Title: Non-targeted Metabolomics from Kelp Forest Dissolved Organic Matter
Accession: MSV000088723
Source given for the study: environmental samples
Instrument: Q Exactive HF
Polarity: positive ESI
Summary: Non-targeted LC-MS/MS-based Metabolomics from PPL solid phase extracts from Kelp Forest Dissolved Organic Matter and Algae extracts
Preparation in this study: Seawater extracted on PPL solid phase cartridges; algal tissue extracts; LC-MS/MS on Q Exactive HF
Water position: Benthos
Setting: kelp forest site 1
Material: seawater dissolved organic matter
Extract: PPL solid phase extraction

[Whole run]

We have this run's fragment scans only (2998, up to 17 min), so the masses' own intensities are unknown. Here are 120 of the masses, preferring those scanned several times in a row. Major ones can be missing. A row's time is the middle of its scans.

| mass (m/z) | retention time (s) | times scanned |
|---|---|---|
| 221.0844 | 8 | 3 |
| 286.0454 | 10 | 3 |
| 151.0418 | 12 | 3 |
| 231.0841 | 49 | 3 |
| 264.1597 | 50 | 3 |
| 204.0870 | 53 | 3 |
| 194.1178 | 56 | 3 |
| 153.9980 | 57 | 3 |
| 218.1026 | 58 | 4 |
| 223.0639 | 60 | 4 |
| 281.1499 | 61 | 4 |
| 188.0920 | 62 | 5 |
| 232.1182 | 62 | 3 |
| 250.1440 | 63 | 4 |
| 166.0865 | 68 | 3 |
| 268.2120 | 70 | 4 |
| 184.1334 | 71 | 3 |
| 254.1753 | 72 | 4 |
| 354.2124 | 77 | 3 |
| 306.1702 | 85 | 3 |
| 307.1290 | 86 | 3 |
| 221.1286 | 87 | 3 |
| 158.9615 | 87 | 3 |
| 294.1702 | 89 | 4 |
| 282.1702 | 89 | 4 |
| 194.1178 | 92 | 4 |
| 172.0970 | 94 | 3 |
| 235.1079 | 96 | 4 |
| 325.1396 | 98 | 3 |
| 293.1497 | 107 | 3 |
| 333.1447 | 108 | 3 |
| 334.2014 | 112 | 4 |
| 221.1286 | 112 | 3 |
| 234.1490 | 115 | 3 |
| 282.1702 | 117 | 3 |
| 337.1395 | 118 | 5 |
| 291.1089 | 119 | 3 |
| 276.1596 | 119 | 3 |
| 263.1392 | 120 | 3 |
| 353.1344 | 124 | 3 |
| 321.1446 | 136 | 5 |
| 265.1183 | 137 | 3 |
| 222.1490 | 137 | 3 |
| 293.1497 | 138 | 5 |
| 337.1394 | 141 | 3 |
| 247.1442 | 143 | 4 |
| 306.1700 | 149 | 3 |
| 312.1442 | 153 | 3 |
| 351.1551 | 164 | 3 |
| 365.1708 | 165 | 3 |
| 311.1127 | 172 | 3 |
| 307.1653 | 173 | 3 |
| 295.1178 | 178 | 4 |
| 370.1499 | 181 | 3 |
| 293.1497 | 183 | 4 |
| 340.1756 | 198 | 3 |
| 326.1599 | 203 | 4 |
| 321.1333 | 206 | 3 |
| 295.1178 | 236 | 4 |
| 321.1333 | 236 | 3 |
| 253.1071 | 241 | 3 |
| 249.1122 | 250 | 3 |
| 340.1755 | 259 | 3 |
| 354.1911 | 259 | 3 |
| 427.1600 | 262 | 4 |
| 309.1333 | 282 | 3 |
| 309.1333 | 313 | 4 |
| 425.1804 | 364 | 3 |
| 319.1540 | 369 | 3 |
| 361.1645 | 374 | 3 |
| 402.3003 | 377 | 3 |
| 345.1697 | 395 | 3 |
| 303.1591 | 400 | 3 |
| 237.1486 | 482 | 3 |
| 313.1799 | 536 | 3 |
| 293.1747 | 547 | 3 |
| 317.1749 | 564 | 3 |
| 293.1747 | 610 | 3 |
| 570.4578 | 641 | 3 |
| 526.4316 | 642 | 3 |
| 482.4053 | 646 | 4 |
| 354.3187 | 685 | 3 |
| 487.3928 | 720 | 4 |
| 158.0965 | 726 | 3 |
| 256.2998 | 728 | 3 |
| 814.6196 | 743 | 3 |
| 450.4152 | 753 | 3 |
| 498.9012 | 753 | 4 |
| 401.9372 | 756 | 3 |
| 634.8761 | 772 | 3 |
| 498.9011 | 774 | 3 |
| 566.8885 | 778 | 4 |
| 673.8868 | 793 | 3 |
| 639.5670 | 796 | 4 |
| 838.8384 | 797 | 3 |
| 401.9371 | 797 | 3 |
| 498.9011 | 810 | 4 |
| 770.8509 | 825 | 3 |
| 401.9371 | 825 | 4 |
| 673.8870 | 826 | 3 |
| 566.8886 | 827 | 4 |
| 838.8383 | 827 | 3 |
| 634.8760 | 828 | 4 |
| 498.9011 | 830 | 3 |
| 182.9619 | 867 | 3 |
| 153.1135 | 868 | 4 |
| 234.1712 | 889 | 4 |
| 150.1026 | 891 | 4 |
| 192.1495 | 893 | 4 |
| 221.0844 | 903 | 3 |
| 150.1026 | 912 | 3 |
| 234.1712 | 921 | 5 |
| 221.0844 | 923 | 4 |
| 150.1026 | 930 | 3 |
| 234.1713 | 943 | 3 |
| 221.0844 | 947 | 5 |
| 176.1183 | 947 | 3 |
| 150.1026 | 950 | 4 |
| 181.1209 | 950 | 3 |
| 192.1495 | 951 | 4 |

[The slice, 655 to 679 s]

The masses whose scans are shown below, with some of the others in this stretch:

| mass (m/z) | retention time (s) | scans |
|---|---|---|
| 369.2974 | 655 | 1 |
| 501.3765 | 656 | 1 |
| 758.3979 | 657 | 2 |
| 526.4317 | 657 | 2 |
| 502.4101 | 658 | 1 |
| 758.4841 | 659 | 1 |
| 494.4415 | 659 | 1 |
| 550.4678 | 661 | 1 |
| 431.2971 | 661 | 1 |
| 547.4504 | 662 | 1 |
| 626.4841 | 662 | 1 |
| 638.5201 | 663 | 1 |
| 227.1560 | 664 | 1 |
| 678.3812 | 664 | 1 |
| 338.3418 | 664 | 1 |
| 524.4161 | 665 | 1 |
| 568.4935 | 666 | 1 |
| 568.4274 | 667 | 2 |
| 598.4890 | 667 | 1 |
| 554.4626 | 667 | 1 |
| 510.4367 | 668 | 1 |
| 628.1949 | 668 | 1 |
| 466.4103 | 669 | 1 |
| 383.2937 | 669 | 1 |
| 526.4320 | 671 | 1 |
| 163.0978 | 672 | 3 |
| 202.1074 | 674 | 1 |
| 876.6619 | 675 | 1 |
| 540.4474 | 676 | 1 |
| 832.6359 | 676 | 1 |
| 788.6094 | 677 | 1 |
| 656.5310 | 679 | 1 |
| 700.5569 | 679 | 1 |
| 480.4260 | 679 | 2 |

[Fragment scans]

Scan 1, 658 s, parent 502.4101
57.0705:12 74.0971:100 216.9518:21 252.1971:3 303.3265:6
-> Tentative composition C28H56NO6+. This ion alone may not settle the call.

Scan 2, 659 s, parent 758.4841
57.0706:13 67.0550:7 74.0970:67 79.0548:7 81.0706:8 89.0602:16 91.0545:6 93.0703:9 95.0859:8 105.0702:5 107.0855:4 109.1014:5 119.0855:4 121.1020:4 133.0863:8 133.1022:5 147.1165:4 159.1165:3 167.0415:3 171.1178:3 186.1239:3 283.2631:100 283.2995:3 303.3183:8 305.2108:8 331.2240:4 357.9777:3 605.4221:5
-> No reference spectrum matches. No formula scored well. By mass alone: 95.0859 C7H11+, 93.0703 C7H9+, 89.0602 C4H9O2+, 81.0706 C6H9+, 74.0970 C4H12N+. Commonly read as 89.0602 (polyethylene glycol unit), though other structures fit.

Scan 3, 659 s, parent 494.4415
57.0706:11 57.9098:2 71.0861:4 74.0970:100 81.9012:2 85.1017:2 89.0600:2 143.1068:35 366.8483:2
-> Tentative composition C27H60NO6+. The call may need more than this one scan.

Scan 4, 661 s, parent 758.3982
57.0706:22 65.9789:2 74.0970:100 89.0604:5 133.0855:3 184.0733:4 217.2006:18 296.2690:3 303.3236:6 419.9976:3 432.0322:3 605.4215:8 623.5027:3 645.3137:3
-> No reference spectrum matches. No formula scored well. By mass alone: 89.0604 C4H9O2+, 74.0970 C4H12N+.

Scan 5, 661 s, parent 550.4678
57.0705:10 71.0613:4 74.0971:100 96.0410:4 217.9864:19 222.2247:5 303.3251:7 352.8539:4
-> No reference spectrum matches. Candidate ion formulas, none certain: C30H64NO7+, score 0.35. By mass alone: 74.0971 C4H12N+.

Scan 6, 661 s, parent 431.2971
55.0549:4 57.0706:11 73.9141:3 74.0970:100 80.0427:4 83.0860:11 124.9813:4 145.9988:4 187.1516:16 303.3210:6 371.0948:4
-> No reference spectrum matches. No formula scored well. By mass alone: 83.0860 C6H11+, 74.0970 C4H12N+.

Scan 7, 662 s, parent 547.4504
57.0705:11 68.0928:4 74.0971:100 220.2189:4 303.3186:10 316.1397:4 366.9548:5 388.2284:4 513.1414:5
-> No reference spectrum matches. Candidate ion formulas, none certain: C30H63N2O4S+, score 0.08. By mass alone: 74.0971 C4H12N+, 57.0705 C4H9+.

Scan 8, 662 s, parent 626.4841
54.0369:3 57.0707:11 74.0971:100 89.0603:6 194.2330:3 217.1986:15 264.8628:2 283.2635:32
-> Ion formula C32H68NO10+; adduct and structure open.

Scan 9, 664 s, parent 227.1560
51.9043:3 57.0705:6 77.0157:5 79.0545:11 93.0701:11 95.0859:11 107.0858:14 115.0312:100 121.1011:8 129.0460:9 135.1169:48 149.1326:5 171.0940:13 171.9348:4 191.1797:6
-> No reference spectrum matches. Candidate ion formulas, none certain: C14H24Cl+, score 0.12. Neutral losses: C4H8 to 171.0940. By mass alone: 135.1169 C10H15+, 107.0858 C8H11+, 95.0859 C7H11+, 93.0701 C7H9+, 79.0545 C6H7+.

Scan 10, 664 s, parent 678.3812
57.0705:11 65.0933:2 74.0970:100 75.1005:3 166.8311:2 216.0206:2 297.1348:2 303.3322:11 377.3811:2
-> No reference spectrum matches. No formula scored well. By mass alone: 74.0970 C4H12N+, 57.0705 C4H9+.

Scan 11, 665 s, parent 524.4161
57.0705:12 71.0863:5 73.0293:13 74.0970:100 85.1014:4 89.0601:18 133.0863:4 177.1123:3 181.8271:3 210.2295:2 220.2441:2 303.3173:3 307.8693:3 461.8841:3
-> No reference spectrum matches. Candidate ion formulas, none certain: C27H58NO8+, score 0.75. By mass alone: 89.0601 C4H9O2+, 74.0970 C4H12N+. Commonly read as 89.0601 (polyethylene glycol unit), though other structures fit.

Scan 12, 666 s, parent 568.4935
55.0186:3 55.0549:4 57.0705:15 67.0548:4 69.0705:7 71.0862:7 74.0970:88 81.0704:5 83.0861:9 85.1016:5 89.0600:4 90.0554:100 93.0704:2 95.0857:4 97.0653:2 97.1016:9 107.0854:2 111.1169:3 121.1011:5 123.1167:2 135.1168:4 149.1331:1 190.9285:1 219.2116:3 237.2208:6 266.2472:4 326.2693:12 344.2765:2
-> Ion formula C34H66NO5+; adduct and structure open.

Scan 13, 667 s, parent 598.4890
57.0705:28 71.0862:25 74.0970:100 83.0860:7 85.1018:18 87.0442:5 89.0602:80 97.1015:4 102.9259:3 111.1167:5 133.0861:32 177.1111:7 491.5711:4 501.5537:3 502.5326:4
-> Ion formula C31H68NO9+; adduct and structure open. Class: Organooxygen compounds.

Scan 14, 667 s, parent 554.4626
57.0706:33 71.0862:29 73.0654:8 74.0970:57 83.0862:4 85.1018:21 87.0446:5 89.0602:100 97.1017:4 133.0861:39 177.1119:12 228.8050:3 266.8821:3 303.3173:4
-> Ion formula C29H64NO8+; adduct and structure open.

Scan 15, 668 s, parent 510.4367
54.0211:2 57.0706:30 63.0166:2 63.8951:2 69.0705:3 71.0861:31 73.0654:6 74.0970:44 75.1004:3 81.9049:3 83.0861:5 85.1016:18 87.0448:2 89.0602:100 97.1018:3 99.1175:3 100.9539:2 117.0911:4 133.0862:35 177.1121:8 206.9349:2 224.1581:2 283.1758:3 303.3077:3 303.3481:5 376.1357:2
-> Ion formula C27H60NO7+; adduct and structure open.

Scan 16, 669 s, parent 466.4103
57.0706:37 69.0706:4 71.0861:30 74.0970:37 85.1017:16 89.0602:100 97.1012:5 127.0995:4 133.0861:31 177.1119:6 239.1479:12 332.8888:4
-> Ion formula C25H56NO6+; adduct and structure open.

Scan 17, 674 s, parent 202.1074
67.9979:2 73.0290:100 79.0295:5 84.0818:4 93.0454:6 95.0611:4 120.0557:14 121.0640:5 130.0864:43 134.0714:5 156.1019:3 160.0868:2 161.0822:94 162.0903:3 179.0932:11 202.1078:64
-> Ion formula C9H16NO4+; adduct and structure open. This scan alone may not settle the call.

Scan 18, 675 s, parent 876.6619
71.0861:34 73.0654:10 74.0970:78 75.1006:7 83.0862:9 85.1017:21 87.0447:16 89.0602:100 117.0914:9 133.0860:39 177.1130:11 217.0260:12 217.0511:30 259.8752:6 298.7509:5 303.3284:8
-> Ion formula C44H94NO15+; adduct and structure open. Class: Organooxygen compounds.

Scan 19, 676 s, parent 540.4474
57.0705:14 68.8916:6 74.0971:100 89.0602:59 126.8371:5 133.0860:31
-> Ion formula C28H62NO8+; adduct and structure open. Class: Organooxygen compounds. This scan alone may not settle the call.

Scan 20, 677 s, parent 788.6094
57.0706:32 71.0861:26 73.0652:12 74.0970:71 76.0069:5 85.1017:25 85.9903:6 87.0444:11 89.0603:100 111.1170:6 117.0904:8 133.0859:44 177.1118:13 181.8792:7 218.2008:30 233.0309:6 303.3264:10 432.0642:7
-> Ion formula C40H86NO13+; adduct and structure open.

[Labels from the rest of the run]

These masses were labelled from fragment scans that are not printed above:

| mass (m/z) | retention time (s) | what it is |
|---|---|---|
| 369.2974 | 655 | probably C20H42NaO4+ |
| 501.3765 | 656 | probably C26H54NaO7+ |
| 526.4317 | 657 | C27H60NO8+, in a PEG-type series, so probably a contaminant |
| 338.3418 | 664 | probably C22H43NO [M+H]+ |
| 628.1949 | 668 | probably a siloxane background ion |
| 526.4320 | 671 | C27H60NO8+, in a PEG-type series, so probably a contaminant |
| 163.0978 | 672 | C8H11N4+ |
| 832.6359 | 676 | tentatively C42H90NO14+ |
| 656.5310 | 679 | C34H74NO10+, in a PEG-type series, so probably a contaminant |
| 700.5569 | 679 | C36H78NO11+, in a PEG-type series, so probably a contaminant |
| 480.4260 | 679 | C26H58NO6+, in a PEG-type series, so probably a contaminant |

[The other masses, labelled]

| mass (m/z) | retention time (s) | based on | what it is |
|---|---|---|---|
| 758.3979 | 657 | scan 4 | no label |
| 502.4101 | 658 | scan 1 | tentatively C28H56NO6+ |
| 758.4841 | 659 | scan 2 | no label |
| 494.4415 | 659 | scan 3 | tentatively C27H60NO6+ |
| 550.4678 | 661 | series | likely an ethoxylated polymer, in a series with steps of C2H4O |
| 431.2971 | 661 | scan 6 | no label |
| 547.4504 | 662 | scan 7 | no label |
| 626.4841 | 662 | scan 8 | C32H68NO10+ |
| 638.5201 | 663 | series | likely an ethoxylated polymer, in a series with steps of C2H4O |
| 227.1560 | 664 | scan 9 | no label |
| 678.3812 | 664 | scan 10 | no label |
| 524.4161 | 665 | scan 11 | no label |
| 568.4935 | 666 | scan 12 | C34H66NO5+ |
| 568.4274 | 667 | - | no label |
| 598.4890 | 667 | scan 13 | C31H68NO9+, in a PEG-type series, so probably a contaminant |
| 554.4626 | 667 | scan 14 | C29H64NO8+, in a PEG-type series, so probably a contaminant |
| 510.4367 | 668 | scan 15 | C27H60NO7+, in a PEG-type series, so probably a contaminant |
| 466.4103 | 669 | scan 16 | C25H56NO6+, in a PEG-type series, so probably a contaminant |
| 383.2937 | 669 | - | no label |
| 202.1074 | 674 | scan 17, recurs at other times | probably C9H16NO4+ (perhaps background, or a peak's tail) |
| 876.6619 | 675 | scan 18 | C44H94NO15+ |
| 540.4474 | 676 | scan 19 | probably C28H62NO8+, in a PEG-type series, so probably a contaminant |
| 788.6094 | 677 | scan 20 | C40H86NO13+ |